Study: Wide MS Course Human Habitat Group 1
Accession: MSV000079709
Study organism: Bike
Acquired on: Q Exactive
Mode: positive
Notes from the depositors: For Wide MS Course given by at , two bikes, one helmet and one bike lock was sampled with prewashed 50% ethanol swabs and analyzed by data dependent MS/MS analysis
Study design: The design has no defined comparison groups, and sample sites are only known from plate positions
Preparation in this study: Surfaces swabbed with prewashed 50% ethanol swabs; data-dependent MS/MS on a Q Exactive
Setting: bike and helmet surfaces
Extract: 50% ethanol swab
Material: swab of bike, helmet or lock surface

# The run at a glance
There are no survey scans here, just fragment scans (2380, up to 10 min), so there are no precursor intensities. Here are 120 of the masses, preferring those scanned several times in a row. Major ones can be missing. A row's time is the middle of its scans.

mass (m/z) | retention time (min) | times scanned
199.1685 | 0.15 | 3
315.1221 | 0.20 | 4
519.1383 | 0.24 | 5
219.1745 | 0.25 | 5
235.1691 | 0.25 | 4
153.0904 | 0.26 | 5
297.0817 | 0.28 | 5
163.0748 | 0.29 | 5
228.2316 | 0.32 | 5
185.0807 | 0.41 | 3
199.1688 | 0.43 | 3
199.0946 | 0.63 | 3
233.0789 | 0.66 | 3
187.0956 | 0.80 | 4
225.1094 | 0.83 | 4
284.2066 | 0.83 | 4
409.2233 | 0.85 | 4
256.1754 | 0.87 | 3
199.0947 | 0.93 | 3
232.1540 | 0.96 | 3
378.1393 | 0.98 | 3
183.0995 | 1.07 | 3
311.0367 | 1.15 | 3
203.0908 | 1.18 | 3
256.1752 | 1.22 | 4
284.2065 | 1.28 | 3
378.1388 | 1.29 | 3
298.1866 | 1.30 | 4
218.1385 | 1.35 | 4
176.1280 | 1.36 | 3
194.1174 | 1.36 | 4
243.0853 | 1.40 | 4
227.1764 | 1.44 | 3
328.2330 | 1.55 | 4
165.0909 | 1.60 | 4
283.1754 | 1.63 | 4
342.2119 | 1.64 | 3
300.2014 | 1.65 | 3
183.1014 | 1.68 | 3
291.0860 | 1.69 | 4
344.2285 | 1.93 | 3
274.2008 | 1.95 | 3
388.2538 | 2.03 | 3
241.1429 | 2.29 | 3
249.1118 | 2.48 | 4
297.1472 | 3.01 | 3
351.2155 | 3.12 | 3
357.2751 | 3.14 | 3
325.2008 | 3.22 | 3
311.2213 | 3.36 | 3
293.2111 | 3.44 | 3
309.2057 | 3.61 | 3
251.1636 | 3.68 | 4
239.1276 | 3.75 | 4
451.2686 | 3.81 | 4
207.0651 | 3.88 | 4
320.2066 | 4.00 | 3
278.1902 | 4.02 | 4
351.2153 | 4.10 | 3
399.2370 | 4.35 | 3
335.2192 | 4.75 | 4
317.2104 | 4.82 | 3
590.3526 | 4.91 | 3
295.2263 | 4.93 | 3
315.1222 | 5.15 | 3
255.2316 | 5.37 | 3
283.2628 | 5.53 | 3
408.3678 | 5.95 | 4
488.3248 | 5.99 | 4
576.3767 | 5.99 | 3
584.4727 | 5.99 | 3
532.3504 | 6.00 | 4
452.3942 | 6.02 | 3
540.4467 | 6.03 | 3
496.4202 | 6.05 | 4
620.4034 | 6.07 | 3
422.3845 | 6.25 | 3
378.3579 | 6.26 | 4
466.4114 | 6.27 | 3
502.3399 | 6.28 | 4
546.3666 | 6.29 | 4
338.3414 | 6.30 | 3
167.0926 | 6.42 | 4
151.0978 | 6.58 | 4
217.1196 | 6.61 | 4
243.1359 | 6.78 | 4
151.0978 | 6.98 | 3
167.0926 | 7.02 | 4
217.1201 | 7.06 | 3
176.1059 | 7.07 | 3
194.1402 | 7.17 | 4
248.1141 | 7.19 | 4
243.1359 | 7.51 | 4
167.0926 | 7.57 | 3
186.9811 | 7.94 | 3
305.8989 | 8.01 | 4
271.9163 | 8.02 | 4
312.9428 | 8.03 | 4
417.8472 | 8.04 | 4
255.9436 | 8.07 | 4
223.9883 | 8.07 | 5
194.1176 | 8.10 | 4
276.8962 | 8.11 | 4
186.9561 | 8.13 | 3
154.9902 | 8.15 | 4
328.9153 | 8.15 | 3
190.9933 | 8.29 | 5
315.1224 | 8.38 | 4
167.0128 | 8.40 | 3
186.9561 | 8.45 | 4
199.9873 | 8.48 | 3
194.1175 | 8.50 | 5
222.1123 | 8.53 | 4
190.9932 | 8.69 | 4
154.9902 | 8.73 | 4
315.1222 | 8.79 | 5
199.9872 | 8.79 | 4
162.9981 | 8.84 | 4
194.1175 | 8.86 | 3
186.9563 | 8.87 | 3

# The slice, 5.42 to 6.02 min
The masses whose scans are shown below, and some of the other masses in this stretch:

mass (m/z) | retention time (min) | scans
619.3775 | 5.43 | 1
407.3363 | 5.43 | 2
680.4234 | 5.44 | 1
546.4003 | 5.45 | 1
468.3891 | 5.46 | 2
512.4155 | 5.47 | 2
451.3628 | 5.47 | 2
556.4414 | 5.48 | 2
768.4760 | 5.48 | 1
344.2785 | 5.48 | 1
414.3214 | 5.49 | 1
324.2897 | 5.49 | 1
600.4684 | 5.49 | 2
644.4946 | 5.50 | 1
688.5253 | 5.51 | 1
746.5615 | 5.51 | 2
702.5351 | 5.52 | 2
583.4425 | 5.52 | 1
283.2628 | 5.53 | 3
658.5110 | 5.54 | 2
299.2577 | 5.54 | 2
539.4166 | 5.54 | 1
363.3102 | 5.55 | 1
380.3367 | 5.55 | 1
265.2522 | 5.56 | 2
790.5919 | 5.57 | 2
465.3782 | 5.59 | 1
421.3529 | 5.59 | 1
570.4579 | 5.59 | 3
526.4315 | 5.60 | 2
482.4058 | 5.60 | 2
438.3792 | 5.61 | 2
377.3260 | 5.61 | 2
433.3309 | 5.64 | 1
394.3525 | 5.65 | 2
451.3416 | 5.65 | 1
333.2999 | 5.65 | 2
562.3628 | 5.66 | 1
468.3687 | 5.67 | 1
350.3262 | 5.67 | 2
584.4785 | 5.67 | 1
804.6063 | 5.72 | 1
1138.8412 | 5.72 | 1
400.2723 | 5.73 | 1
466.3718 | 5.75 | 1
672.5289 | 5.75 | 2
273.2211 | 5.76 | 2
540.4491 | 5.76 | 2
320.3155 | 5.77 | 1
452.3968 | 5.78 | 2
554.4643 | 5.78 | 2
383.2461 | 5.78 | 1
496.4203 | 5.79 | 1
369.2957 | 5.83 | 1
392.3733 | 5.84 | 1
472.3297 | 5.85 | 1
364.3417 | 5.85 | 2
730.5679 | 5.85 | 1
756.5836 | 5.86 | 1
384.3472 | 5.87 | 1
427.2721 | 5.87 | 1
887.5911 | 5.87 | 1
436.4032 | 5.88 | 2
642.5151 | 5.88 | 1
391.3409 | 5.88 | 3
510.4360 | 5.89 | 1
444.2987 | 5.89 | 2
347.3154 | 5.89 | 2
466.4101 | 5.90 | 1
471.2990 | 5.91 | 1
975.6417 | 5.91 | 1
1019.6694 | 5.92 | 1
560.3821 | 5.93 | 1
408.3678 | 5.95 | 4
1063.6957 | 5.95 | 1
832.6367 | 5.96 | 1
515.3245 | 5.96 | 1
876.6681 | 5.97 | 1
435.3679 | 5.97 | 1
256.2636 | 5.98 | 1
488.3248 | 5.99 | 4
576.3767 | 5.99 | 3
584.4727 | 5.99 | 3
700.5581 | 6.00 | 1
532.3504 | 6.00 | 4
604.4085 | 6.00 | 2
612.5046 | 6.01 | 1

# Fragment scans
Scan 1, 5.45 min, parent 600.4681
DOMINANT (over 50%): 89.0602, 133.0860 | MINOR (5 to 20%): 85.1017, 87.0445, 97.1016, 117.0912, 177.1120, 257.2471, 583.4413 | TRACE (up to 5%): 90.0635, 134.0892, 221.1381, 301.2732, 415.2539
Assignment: The ion is C30H66NO10+. (p = 1.00). Class: Organooxygen compounds.
Peak formulas, by exact mass: 85.1017 C6H13+; 87.0445 C4H7O2+; 89.0602 C4H9O2+; 97.1016 C7H13+; 117.0912 C6H13O2+; 133.0860 C6H13O3+; 177.1120 C8H17O4+; 221.1381 C10H21O5+; 257.2471 C16H33O2+; 301.2732 C18H37O3+; 415.2539 C18H39O10+; 583.4413 C30H63O10+

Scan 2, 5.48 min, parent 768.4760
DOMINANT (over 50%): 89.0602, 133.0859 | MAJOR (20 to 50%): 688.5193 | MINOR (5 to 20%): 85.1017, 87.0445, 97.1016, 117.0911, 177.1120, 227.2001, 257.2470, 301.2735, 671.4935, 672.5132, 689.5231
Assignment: C34H74NO15S+; most likely C34H70O15S as [M+NH4]+. No structure assigned. (p = 0.77).
Peak formulas, by exact mass: 85.1017 C6H13+; 87.0445 C4H7O2+; 89.0602 C4H9O2+; 97.1016 C7H13+; 117.0911 C6H13O2+; 133.0859 C6H13O3+; 177.1120 C8H17O4+; 227.2001 C14H27O2+; 257.2470 C16H33O2+; 301.2735 C18H37O3+; 671.4935 C34H71O12+
Possible structures for C34H70O15S [M+NH4]+ (probability): CCCCCCCCCCCCOCCOCCOCCOCCOCCOCCOCCOCCOCCOCCOCCOS(=O)(=O)O: 0.47; none of these: 0.53

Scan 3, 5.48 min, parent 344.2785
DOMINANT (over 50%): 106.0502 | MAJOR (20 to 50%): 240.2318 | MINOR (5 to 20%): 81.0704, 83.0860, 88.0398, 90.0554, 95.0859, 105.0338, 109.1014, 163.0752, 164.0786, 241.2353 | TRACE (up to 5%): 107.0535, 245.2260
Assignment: Tentative: Ser-C16:0 (C19H37NO4, [M+H]+), CCCCCCCCCCCCCCCC(=O)NC(CO)C(=O)O, or a close isomer. The spectrum does not place double bonds or branches.
Peak formulas, by exact mass: 81.0704 C6H9+; 83.0860 C6H11+; 88.0398 C3H6NO2+; 95.0859 C7H11+; 106.0502 C3H8NO3+; 109.1014 C8H13+

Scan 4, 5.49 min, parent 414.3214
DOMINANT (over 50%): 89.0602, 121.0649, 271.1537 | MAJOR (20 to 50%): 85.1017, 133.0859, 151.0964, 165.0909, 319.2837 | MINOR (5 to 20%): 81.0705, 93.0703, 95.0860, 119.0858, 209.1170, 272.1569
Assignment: C23H44NO5+; most likely C23H40O5 as [M+NH4]+. No structure assigned. (p = 0.94).
Peak formulas, by exact mass: 81.0705 C6H9+; 85.1017 C6H13+; 93.0703 C7H9+; 95.0860 C7H11+; 119.0858 C9H11+; 121.0649 C8H9O+; 151.0964 C6H15O4+; 165.0909 C10H13O2+; 209.1170 C12H17O3+; 271.1537 C14H23O5+; 319.2837 C18H39O4+

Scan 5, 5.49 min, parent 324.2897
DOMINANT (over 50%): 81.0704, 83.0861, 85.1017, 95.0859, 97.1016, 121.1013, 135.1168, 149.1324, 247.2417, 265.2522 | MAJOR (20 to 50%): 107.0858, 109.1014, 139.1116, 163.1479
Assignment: The ion is C20H38NO2+. (p = 0.98).
Peak formulas, by exact mass: 81.0704 C6H9+; 83.0861 C6H11+; 85.1017 C6H13+; 95.0859 C7H11+; 97.1016 C7H13+; 107.0858 C8H11+; 109.1014 C8H13+; 121.1013 C9H13+; 135.1168 C10H15+; 139.1116 C9H15O+; 149.1324 C11H17+; 163.1479 C12H19+; 247.2417 C18H31+; 265.2522 C18H33O+

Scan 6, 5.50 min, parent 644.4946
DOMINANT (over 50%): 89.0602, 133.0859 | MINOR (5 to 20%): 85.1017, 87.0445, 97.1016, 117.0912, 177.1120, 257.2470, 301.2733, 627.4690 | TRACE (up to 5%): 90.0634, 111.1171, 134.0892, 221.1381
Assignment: The ion is C32H70NO11+. (p = 0.99).
Peak formulas, by exact mass: 85.1017 C6H13+; 87.0445 C4H7O2+; 89.0602 C4H9O2+; 97.1016 C7H13+; 117.0912 C6H13O2+; 133.0859 C6H13O3+; 177.1120 C8H17O4+; 257.2470 C16H33O2+; 301.2733 C18H37O3+; 627.4690 C32H67O11+

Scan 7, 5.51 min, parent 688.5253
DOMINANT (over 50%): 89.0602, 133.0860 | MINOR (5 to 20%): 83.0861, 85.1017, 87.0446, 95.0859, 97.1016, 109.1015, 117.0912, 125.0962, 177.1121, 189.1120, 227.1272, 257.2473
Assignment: Low-mass fragments fit 133.0860 C6H13O3+, 125.0962 C8H13O+, 117.0912 C6H13O2+, 109.1015 C8H13+, 97.1016 C7H13+, 95.0859 C7H11+, 89.0602 C4H9O2+, 87.0446 C4H7O2+, 85.1017 C6H13+, 83.0861 C6H11+. Commonly read as 133.0860 (polyethylene glycol unit), 89.0602 (polyethylene glycol unit), though other structures fit.

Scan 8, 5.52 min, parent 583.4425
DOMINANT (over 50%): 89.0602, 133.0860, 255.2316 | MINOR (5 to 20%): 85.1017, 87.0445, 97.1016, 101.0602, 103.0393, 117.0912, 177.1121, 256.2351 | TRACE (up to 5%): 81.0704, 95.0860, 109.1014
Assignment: Likely Polidocanol, CCCCCCCCCCCCOCCOCCOCCOCCOCCOCCOCCOCCOCCO or a close isomer (C30H62O10, [M+H]+). (p = 0.78). Class: Organooxygen compounds.
Peak formulas, by exact mass: 81.0704 C6H9+; 85.1017 C6H13+; 87.0445 C4H7O2+; 89.0602 C4H9O2+; 95.0860 C7H11+; 97.1016 C7H13+; 101.0602 C5H9O2+; 103.0393 C4H7O3+; 109.1014 C8H13+; 117.0912 C6H13O2+; 133.0860 C6H13O3+; 177.1121 C8H17O4+; 255.2316 C16H31O2+

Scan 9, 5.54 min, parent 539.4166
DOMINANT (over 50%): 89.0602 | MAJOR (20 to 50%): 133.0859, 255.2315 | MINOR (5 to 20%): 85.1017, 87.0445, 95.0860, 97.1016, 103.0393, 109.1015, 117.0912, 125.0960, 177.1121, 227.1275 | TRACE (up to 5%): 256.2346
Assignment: C28H59O9+; most likely C28H58O9 as [M+H]+. No structure assigned. (p = 0.87). Class: Organooxygen compounds.
Peak formulas, by exact mass: 85.1017 C6H13+; 87.0445 C4H7O2+; 89.0602 C4H9O2+; 95.0860 C7H11+; 97.1016 C7H13+; 103.0393 C4H7O3+; 109.1015 C8H13+; 117.0912 C6H13O2+; 125.0960 C8H13O+; 133.0859 C6H13O3+; 177.1121 C8H17O4+; 227.1275 C12H19O4+; 255.2315 C16H31O2+
Possible structures for C28H58O9 [M+H]+ (probability): Octaethylene glycol monododecyl ether, CCCCCCCCCCCCOCCOCCOCCOCCOCCOCCOCCOCCO: 0.47; CC(C)CC(C)CC(CC(C)C)OCCOCCOCCOCCOCCOCCOCCOCCO: 0.05; none of these: 0.48

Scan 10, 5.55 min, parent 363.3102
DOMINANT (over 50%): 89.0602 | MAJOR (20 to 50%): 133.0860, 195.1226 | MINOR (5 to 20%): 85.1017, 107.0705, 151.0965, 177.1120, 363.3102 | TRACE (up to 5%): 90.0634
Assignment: The ion is C20H43O5+. (p = 1.00). Class: Organooxygen compounds.
Peak formulas, by exact mass: 85.1017 C6H13+; 107.0705 C4H11O3+; 151.0965 C6H15O4+; 195.1226 C8H19O5+; 363.3102 precursor

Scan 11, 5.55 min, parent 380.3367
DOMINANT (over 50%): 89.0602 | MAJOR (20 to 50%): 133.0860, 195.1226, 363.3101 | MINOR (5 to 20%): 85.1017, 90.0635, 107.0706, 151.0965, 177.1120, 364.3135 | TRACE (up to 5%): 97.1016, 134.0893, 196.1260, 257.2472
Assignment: Likely 3,6,9,12-Tetraoxatetracosan-1-ol, CCCCCCCCCCCCOCCOCCOCCOCCO or a close isomer (C20H42O5, [M+NH4]+). (p = 0.82). Class: Organooxygen compounds.
Peak formulas, by exact mass: 85.1017 C6H13+; 107.0706 C4H11O3+; 151.0965 C6H15O4+; 195.1226 C8H19O5+; 363.3101 C20H43O5+

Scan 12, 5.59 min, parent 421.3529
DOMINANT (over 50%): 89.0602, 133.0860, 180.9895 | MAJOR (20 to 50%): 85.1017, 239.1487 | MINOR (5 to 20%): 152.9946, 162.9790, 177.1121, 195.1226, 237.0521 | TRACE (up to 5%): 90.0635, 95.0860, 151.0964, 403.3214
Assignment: C23H49O6+; most likely C23H48O6 as [M+H]+. No structure assigned. (p = 0.99).
Peak formulas, by exact mass: 85.1017 C6H13+; 95.0860 C7H11+; 151.0964 C6H15O4+; 195.1226 C8H19O5+; 239.1487 C10H23O6+

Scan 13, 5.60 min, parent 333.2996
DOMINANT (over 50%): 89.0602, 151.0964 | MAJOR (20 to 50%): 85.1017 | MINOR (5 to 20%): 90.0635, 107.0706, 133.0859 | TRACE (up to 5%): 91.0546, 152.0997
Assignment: The ion is C19H41O4+. (p = 1.00).
Peak formulas, by exact mass: 85.1017 C6H13+; 91.0546 C7H7+; 107.0706 C4H11O3+; 151.0964 C6H15O4+

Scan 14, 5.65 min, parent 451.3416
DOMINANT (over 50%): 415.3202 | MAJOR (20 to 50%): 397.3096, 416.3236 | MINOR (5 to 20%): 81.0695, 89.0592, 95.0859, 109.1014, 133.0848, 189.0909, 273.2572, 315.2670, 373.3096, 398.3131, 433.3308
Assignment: C27H47O5+; most likely C27H46O5 as [M+H]+. No structure assigned. (p = 0.84).
Peak formulas, by exact mass: 81.0695 C6H9+; 95.0859 C7H11+; 109.1014 C8H13+; 189.0909 C12H13O2+; 273.2572 C20H33+; 373.3096 C25H41O2+; 397.3096 C27H41O2+; 415.3202 C27H43O3+; 433.3308 C27H45O4+

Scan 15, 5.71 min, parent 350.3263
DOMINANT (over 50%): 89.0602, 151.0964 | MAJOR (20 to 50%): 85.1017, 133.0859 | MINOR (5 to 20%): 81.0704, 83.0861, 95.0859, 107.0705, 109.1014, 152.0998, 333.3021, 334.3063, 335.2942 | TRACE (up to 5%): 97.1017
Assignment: Tentatively 2-[2-(2-tridecoxyethoxy)ethoxy]ethanol, CCCCCCCCCCCCCOCCOCCOCCO or a related isomer (C19H40O4, [M+NH4]+). (p = 0.57). Class: Organooxygen compounds.
Peak formulas, by exact mass: 81.0704 C6H9+; 83.0861 C6H11+; 85.1017 C6H13+; 95.0859 C7H11+; 97.1017 C7H13+; 107.0705 C4H11O3+; 109.1014 C8H13+; 151.0964 C6H15O4+

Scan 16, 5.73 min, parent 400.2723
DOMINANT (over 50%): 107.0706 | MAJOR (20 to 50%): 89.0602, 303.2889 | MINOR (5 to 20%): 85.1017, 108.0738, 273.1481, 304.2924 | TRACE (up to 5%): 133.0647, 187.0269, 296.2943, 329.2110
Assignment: Tentatively 2-(2-tetradecoxyethoxy)ethyl hydrogen sulfate, CCCCCCCCCCCCCCOCCOCCOS(=O)(=O)O or a related isomer (C18H38O6S, [M+NH4]+). (p = 0.61). Class: Organic sulfuric acids and derivatives.
Peak formulas, by exact mass: 85.1017 C6H13+; 89.0602 C4H9O2+; 107.0706 C4H11O3+; 303.2889 C18H39O3+

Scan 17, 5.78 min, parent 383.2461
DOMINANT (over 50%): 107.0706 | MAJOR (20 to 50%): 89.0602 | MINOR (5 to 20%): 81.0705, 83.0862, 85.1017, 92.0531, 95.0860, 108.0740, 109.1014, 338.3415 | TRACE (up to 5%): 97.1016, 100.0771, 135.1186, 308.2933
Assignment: Appears at about the same time as scan 16, and the two masses fit one molecule, C18H38O6S, as [M+NH4]+ there and [M+H]+ here. So this ion is probably C18H39O6S+.
Peak formulas, by exact mass: 81.0705 C6H9+; 83.0862 C6H11+; 85.1017 C6H13+; 89.0602 C4H9O2+; 95.0860 C7H11+; 107.0706 C4H11O3+; 109.1014 C8H13+
Possible structures for C18H38O6S [M+H]+ (probability): 2-(2-tetradecoxyethoxy)ethyl hydrogen sulfate, CCCCCCCCCCCCCCOCCOCCOS(=O)(=O)O: 0.38; none of these: 0.62

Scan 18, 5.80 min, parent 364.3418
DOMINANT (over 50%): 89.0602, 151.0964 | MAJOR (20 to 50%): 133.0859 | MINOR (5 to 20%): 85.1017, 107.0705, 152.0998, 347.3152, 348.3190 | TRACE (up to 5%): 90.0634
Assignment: Tentatively 2-[2-(2-tetradecoxyethoxy)ethoxy]ethanol, CCCCCCCCCCCCCCOCCOCCOCCO or a related isomer (C20H42O4, [M+NH4]+). (p = 0.61). Class: Organooxygen compounds.
Peak formulas, by exact mass: 85.1017 C6H13+; 107.0705 C4H11O3+; 151.0964 C6H15O4+; 347.3152 C20H43O4+

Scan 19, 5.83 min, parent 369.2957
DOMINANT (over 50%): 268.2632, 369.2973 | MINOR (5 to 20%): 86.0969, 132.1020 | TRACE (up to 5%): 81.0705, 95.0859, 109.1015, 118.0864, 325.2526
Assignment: Comes out with scan 18, and together they fit one molecule, C20H42O4, as [M+NH4]+ there and [M+Na]+ here. Going by this scan only: Low-mass fragments fit 132.1020 C6H14NO2+, 109.1015 C8H13+, 86.0969 C5H12N+.

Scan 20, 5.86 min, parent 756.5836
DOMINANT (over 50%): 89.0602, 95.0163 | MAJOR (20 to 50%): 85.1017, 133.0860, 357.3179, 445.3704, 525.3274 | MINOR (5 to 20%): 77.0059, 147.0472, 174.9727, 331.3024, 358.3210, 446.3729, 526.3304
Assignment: Ion formula probably C39H82NO12+. This ion alone may not settle the call.

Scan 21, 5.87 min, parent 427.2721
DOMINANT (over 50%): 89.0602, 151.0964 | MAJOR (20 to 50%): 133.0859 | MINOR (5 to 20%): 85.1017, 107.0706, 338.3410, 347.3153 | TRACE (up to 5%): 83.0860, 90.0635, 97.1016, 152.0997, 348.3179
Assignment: Tentatively 2-[2-(2-tetradecoxyethoxy)ethoxy]ethyl hydrogen sulfate, CCCCCCCCCCCCCCOCCOCCOCCOS(=O)(=O)O or a related isomer (C20H42O7S, [M+H]+). (p = 0.64). Class: Organic sulfuric acids and derivatives.
Peak formulas, by exact mass: 85.1017 C6H13+; 89.0602 C4H9O2+; 107.0706 C4H11O3+; 133.0859 C6H13O3+; 151.0964 C6H15O4+; 347.3153 C20H43O4+

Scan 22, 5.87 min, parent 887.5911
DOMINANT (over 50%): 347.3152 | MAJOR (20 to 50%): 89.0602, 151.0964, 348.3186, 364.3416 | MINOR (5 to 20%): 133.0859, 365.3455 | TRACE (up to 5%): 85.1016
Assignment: Low-mass fragments fit 133.0859 C6H13O3+, 89.0602 C4H9O2+. Commonly read as 133.0859 (polyethylene glycol unit), 89.0602 (polyethylene glycol unit), though other structures fit.

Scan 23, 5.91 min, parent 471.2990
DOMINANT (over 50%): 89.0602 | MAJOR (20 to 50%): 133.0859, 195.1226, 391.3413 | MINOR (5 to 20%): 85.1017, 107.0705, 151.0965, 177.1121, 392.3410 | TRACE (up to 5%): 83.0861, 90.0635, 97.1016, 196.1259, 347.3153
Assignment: Tentatively CCCCCCCCCCCCCCOCCOCCOCCOCCOS(=O)(=O)O or a related isomer (C22H46O8S, [M+H]+). (p = 0.53). Class: Organic sulfuric acids and derivatives.
Peak formulas, by exact mass: 85.1017 C6H13+; 89.0602 C4H9O2+; 107.0705 C4H11O3+; 133.0859 C6H13O3+; 151.0965 C6H15O4+; 177.1121 C8H17O4+; 195.1226 C8H19O5+; 391.3413 C22H47O5+

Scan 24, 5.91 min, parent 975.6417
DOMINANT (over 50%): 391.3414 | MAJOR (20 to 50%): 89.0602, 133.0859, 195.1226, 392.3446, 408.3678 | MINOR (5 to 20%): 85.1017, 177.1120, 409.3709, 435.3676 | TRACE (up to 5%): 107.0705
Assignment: Low-mass fragments fit 133.0859 C6H13O3+, 89.0602 C4H9O2+, 85.1017 C6H13+. Commonly read as 133.0859 (polyethylene glycol unit), 89.0602 (polyethylene glycol unit), though other structures fit.

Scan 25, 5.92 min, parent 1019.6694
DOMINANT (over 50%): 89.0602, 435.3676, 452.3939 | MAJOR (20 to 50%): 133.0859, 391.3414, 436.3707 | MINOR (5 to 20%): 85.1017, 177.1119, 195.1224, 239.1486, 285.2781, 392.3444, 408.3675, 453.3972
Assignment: Low-mass fragments fit 133.0859 C6H13O3+, 89.0602 C4H9O2+, 85.1017 C6H13+. Commonly read as 133.0859 (polyethylene glycol unit), 89.0602 (polyethylene glycol unit), though other structures fit.

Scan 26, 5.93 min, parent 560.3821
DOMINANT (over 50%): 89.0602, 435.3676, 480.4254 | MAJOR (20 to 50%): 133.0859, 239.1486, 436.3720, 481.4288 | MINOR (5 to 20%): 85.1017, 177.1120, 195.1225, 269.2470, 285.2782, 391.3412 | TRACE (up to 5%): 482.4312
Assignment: Neutral losses: SO3 to 480.4254. Low-mass fragments fit 133.0859 C6H13O3+, 89.0602 C4H9O2+, 85.1017 C6H13+. Commonly read as 133.0859 (polyethylene glycol unit), 89.0602 (polyethylene glycol unit), though other structures fit.

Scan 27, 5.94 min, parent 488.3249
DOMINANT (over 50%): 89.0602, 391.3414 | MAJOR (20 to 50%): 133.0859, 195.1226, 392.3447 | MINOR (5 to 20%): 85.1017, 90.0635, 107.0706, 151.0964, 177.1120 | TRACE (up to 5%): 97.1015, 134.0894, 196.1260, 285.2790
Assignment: Comes out with scan 23, and the two masses fit one molecule, C22H46O8S, as [M+H]+ there and [M+NH4]+ here. Likely CCCCCCCCCCCCCCOCCOCCOCCOCCOS(=O)(=O)O or a close isomer (C22H46O8S, [M+NH4]+). (p = 0.74). Class: Organic sulfuric acids and derivatives.
Peak formulas, by exact mass: 85.1017 C6H13+; 89.0602 C4H9O2+; 107.0706 C4H11O3+; 133.0859 C6H13O3+; 151.0964 C6H15O4+; 177.1120 C8H17O4+; 195.1226 C8H19O5+; 391.3414 C22H47O5+

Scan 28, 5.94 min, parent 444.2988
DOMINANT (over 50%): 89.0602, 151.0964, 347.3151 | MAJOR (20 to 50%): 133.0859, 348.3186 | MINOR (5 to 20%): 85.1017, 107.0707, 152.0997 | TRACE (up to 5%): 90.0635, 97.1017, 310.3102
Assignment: Appears at about the same time as scan 21, and the two masses fit one molecule, C20H42O7S, as [M+H]+ there and [M+NH4]+ here. Likely 2-[2-(2-tetradecoxyethoxy)ethoxy]ethyl hydrogen sulfate, CCCCCCCCCCCCCCOCCOCCOCCOS(=O)(=O)O or a close isomer (C20H42O7S, [M+NH4]+). (p = 0.72). Class: Organic sulfuric acids and derivatives.
Peak formulas, by exact mass: 85.1017 C6H13+; 89.0602 C4H9O2+; 107.0707 C4H11O3+; 133.0859 C6H13O3+; 151.0964 C6H15O4+; 347.3151 C20H43O4+

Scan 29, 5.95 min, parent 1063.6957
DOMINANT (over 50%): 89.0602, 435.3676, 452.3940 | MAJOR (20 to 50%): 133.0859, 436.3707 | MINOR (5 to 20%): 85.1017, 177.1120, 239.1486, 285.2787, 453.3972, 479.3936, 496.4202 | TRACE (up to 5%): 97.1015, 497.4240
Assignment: Low-mass fragments fit 133.0859 C6H13O3+, 89.0602 C4H9O2+, 85.1017 C6H13+. Commonly read as 133.0859 (polyethylene glycol unit), 89.0602 (polyethylene glycol unit), though other structures fit.

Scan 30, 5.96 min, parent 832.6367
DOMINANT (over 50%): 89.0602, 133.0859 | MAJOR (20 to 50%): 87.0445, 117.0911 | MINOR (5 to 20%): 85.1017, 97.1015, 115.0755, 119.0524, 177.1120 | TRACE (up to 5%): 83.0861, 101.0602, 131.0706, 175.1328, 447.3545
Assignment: Tentatively CCCCCCCCCCCCCCCCOCCOCCOCCOCCOCCOCCOCCOCCOCCOCCOCCOCCOCCO or a related isomer (C42H86O14, [M+NH4]+). (p = 0.51). Class: Organooxygen compounds.
Peak formulas, by exact mass: 83.0861 C6H11+; 85.1017 C6H13+; 87.0445 C4H7O2+; 89.0602 C4H9O2+; 97.1015 C7H13+; 101.0602 C5H9O2+; 115.0755 C6H11O2+; 117.0911 C6H13O2+; 131.0706 C6H11O3+; 133.0859 C6H13O3+; 175.1328 C9H19O3+; 177.1120 C8H17O4+

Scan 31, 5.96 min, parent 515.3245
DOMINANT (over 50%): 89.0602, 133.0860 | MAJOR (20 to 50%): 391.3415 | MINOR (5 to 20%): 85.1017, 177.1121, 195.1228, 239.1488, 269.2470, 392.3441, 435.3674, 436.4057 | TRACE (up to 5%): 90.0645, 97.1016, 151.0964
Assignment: Tentatively CCCCCCCCCCCCCCOCCOCCOCCOCCOCCOS(=O)(=O)O or a related isomer (C24H50O9S, [M+H]+). (p = 0.62).
Peak formulas, by exact mass: 85.1017 C6H13+; 89.0602 C4H9O2+; 97.1016 C7H13+; 133.0860 C6H13O3+; 151.0964 C6H15O4+; 177.1121 C8H17O4+; 195.1228 C8H19O5+; 239.1488 C10H23O6+; 269.2470 C17H33O2+; 391.3415 C22H47O5+; 435.3674 C24H51O6+

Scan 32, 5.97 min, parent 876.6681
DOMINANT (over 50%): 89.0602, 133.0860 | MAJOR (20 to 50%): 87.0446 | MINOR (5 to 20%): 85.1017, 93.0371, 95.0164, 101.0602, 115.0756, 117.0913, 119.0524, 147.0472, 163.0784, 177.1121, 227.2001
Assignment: Low-mass fragments fit 133.0860 C6H13O3+, 117.0913 C6H13O2+, 115.0756 C6H11O2+, 101.0602 C5H9O2+, 89.0602 C4H9O2+, 87.0446 C4H7O2+, 85.1017 C6H13+. Commonly read as 133.0860 (polyethylene glycol unit), 89.0602 (polyethylene glycol unit), though other structures fit.

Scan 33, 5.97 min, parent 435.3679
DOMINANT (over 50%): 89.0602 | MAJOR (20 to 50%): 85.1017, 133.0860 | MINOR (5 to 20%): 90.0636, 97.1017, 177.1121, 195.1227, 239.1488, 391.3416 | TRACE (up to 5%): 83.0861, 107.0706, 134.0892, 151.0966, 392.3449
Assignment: Tentatively CCCCCCCCCCCCCCOCCOCCOCCOCCOCCO or a related isomer (C24H50O6, [M+H]+). (p = 0.56). Class: Organooxygen compounds.
Peak formulas, by exact mass: 83.0861 C6H11+; 85.1017 C6H13+; 97.1017 C7H13+; 107.0706 C4H11O3+; 151.0966 C6H15O4+; 195.1227 C8H19O5+; 239.1488 C10H23O6+; 391.3416 C22H47O5+

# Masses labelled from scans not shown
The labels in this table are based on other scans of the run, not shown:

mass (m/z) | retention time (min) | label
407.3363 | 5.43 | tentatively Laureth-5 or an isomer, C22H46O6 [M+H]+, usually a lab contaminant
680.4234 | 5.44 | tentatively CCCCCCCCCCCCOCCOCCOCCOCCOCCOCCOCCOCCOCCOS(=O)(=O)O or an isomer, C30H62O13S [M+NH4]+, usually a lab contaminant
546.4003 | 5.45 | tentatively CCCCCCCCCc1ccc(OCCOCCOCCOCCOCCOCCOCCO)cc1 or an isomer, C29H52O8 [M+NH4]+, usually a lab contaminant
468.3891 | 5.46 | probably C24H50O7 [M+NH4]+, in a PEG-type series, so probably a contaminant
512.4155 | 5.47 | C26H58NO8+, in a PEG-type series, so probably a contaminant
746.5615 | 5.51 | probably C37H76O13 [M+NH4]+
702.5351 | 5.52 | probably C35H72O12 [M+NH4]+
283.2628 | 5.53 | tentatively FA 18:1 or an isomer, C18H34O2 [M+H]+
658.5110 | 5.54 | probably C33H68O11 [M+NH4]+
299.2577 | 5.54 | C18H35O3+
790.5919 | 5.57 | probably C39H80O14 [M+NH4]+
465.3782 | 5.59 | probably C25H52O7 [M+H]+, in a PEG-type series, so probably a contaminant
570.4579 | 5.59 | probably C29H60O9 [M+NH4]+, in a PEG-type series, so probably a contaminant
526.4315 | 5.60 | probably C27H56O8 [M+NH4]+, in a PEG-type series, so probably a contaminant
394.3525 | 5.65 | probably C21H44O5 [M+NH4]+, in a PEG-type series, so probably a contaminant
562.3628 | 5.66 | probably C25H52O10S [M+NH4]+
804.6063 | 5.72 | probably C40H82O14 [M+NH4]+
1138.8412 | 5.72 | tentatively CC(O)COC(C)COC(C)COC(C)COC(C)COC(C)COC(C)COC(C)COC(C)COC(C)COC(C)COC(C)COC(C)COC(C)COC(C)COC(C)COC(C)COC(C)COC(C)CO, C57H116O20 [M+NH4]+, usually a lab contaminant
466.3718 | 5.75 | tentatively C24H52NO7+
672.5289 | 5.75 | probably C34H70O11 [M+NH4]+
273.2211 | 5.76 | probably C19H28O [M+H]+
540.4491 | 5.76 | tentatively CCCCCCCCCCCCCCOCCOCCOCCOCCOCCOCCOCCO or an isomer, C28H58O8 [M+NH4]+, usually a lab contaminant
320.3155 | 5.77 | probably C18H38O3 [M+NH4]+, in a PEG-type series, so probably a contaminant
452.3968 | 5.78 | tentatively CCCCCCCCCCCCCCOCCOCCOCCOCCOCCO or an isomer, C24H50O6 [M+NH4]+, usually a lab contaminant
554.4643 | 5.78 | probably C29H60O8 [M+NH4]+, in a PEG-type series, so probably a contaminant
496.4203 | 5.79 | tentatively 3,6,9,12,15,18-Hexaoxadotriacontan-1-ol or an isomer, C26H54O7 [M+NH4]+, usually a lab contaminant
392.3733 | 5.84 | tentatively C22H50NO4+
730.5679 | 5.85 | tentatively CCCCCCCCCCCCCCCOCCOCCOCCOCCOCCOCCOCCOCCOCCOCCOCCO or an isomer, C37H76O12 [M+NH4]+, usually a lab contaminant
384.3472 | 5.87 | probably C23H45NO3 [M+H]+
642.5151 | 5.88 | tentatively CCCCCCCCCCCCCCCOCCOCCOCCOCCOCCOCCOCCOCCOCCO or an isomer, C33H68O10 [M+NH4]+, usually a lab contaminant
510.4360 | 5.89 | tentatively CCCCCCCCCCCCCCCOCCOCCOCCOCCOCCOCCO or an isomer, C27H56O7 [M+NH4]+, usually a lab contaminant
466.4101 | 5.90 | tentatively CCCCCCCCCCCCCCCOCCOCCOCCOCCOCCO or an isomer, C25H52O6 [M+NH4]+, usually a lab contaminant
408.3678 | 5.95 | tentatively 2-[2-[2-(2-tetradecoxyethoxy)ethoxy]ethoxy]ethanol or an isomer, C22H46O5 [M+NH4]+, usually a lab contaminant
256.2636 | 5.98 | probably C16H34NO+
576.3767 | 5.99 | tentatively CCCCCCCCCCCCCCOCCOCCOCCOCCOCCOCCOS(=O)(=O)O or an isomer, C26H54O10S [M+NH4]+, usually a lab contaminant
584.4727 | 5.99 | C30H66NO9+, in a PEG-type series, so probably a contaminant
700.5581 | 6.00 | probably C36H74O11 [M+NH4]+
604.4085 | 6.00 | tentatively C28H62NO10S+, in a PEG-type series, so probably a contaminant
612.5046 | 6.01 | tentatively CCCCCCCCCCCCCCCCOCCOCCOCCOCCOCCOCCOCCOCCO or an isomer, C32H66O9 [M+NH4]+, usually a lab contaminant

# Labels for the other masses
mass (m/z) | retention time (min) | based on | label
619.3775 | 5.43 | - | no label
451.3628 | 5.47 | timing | probably [M+H]+ of the molecule that gives 468.3891 (C24H50O7), in a PEG-type series, so probably a contaminant
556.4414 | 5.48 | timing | probably [M+NH4]+ of the molecule that gives 539.4166 (C28H58O9), in a PEG-type series, so probably a contaminant
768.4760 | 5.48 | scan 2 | probably C34H70O15S [M+NH4]+, in a PEG-type series, so probably a contaminant
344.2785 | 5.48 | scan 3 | tentatively Ser-C16:0 or an isomer, C19H37NO4 [M+H]+
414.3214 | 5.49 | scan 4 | probably C23H40O5 [M+NH4]+
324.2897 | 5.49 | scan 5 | C20H38NO2+
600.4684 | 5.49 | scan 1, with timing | probably [M+NH4]+ of the molecule that gives 583.4425 (likely Polidocanol or an isomer), usually a lab contaminant
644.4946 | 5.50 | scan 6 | C32H70NO11+, in a PEG-type series, so probably a contaminant
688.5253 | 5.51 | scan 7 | no label
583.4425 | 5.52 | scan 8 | likely Polidocanol or an isomer, C30H62O10 [M+H]+, usually a lab contaminant
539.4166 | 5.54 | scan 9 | probably C28H58O9 [M+H]+, in a PEG-type series, so probably a contaminant
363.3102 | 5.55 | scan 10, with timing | probably [M+H]+ of the molecule that gives 380.3367 (likely 3,6,9,12-Tetraoxatetracosan-1-ol or an isomer), usually a lab contaminant
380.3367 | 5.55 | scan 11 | likely 3,6,9,12-Tetraoxatetracosan-1-ol or an isomer, C20H42O5 [M+NH4]+, usually a lab contaminant
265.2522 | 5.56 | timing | probably [M+H-H2O]+ of the molecule that gives 283.2628 (tentatively FA 18:1 or an isomer)
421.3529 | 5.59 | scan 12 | probably C23H48O6 [M+H]+, in a PEG-type series, so probably a contaminant
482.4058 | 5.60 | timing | probably [M+NH4]+ of the molecule that gives 465.3782 (C25H52O7), in a PEG-type series, so probably a contaminant
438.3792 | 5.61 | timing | probably [M+NH4]+ of the molecule that gives 421.3529 (C23H48O6), in a PEG-type series, so probably a contaminant
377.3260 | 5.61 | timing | probably [M+H]+ of the molecule that gives 394.3525 (C21H44O5), in a PEG-type series, so probably a contaminant
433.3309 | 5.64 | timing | probably [M+H-H2O]+ of the molecule that gives 451.3416 (C27H46O5)
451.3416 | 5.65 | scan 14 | probably C27H46O5 [M+H]+
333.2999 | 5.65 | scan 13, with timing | probably [M+H]+ of the molecule that gives 350.3262 (tentatively 2-[2-(2-tridecoxyethoxy)ethoxy]ethanol or an isomer), usually a lab contaminant
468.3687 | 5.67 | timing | probably [M+NH4]+ of the molecule that gives 451.3416 (C27H46O5)
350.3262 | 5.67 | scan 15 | tentatively 2-[2-(2-tridecoxyethoxy)ethoxy]ethanol or an isomer, C19H40O4 [M+NH4]+, usually a lab contaminant
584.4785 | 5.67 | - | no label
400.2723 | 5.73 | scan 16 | tentatively 2-(2-tetradecoxyethoxy)ethyl hydrogen sulfate or an isomer, C18H38O6S [M+NH4]+, usually a lab contaminant
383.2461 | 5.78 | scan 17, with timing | probably [M+H]+ of the molecule that gives 400.2723 (C18H38O6S), usually a lab contaminant
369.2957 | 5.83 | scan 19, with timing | probably [M+Na]+ of the molecule that gives 364.3417 (tentatively 2-[2-(2-tetradecoxyethoxy)ethoxy]ethanol or an isomer), usually a lab contaminant
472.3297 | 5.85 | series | probably a PEG-type polymer or detergent, in a series with steps of C2H4O
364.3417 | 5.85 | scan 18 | tentatively 2-[2-(2-tetradecoxyethoxy)ethoxy]ethanol or an isomer, C20H42O4 [M+NH4]+, usually a lab contaminant
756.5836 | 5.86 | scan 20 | tentatively C39H82NO12+
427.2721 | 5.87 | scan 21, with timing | probably [M+H]+ of the molecule that gives 444.2987 (C20H42O7S), usually a lab contaminant
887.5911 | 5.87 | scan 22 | no label
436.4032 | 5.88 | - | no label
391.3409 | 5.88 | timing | probably [M+H]+ of the molecule that gives 408.3678 (C22H46O5), usually a lab contaminant
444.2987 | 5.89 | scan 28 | likely 2-[2-(2-tetradecoxyethoxy)ethoxy]ethyl hydrogen sulfate or an isomer, C20H42O7S [M+NH4]+, usually a lab contaminant
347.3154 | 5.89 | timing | probably [M+H]+ of the molecule that gives 364.3417 (tentatively 2-[2-(2-tetradecoxyethoxy)ethoxy]ethanol or an isomer), usually a lab contaminant
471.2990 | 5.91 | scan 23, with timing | probably [M+H]+ of the molecule that gives 488.3248 (likely CCCCCCCCCCCCCCOCCOCCOCCOCCOS(=O)(=O)O or an isomer), usually a lab contaminant
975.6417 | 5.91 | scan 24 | no label
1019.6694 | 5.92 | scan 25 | no label
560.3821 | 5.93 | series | probably a PEG-type polymer or detergent, in a series with steps of C2H4O
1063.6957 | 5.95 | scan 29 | no label
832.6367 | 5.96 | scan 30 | tentatively CCCCCCCCCCCCCCCCOCCOCCOCCOCCOCCOCCOCCOCCOCCOCCOCCOCCOCCO or an isomer, C42H86O14 [M+NH4]+, usually a lab contaminant
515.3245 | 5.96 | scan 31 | tentatively CCCCCCCCCCCCCCOCCOCCOCCOCCOCCOS(=O)(=O)O or an isomer, C24H50O9S [M+H]+, usually a lab contaminant
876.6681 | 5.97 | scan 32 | no label
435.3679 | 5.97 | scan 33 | tentatively CCCCCCCCCCCCCCOCCOCCOCCOCCOCCO or an isomer, C24H50O6 [M+H]+, usually a lab contaminant
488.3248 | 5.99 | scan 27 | likely CCCCCCCCCCCCCCOCCOCCOCCOCCOS(=O)(=O)O or an isomer, C22H46O8S [M+NH4]+, usually a lab contaminant
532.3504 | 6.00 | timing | probably [M+NH4]+ of the molecule that gives 515.3245 (tentatively CCCCCCCCCCCCCCOCCOCCOCCOCCOCCOS(=O)(=O)O or an isomer), usually a lab contaminant

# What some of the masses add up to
- At 5.46 min, 2 masses probably come from one molecule, C24H50O7, in a PEG-type series, so probably a contaminant: 468.3891 [M+NH4]+ and 451.3628 [M+H]+.
- At 5.52 min, 2 masses probably come from one molecule, likely Polidocanol or an isomer (C30H62O10), usually a lab contaminant: 583.4425 [M+H]+ and 600.4684 [M+NH4]+.
- At 5.53 min, 2 masses probably come from one molecule, tentatively FA 18:1 or an isomer (C18H34O2): 283.2628 [M+H]+ and 265.2522 [M+H-H2O]+.
- At 5.54 min, 2 masses probably come from one molecule, C28H58O9, in a PEG-type series, so probably a contaminant: 539.4166 [M+H]+ and 556.4414 [M+NH4]+.
- At 5.55 min, 2 masses probably come from one molecule, likely 3,6,9,12-Tetraoxatetracosan-1-ol or an isomer (C20H42O5), usually a lab contaminant: 380.3367 [M+NH4]+ and 363.3102 [M+H]+.
- At 5.59 min, 2 masses probably come from one molecule, C25H52O7, in a PEG-type series, so probably a contaminant: 465.3782 [M+H]+ and 482.4058 [M+NH4]+.
- At 5.59 min, 2 masses probably come from one molecule, C23H48O6, in a PEG-type series, so probably a contaminant: 421.3529 [M+H]+ and 438.3792 [M+NH4]+.
- At 5.65 min, 2 masses probably come from one molecule, C21H44O5, in a PEG-type series, so probably a contaminant: 394.3525 [M+NH4]+ and 377.3260 [M+H]+.
- At 5.65 min, 3 masses probably come from one molecule, C27H46O5: 451.3416 [M+H]+, 468.3687 [M+NH4]+ and 433.3309 [M+H-H2O]+.
- At 5.67 min, 2 masses probably come from one molecule, tentatively 2-[2-(2-tridecoxyethoxy)ethoxy]ethanol or an isomer (C19H40O4), usually a lab contaminant: 350.3262 [M+NH4]+ and 333.2999 [M+H]+.
- At 5.73 min, 2 masses probably come from one molecule, tentatively 2-(2-tetradecoxyethoxy)ethyl hydrogen sulfate or an isomer (C18H38O6S), usually a lab contaminant: 400.2723 [M+NH4]+ and 383.2461 [M+H]+.
- At 5.85 min, 3 masses probably come from one molecule, tentatively 2-[2-(2-tetradecoxyethoxy)ethoxy]ethanol or an isomer (C20H42O4), usually a lab contaminant: 364.3417 [M+NH4]+, 347.3154 [M+H]+ and 369.2957 [M+Na]+.
- At 5.89 min, 2 masses probably come from one molecule, likely 2-[2-(2-tetradecoxyethoxy)ethoxy]ethyl hydrogen sulfate or an isomer (C20H42O7S), usually a lab contaminant: 444.2987 [M+NH4]+ and 427.2721 [M+H]+.
- At 5.95 min, 2 masses probably come from one molecule, tentatively 2-[2-[2-(2-tetradecoxyethoxy)ethoxy]ethoxy]ethanol or an isomer (C22H46O5), usually a lab contaminant: 408.3678 [M+NH4]+ and 391.3409 [M+H]+.
- At 5.96 min, 2 masses probably come from one molecule, tentatively CCCCCCCCCCCCCCOCCOCCOCCOCCOCCOS(=O)(=O)O or an isomer (C24H50O9S), usually a lab contaminant: 515.3245 [M+H]+ and 532.3504 [M+NH4]+.
- At 5.99 min, 2 masses probably come from one molecule, likely CCCCCCCCCCCCCCOCCOCCOCCOCCOS(=O)(=O)O or an isomer (C22H46O8S), usually a lab contaminant: 488.3248 [M+NH4]+ and 471.2990 [M+H]+.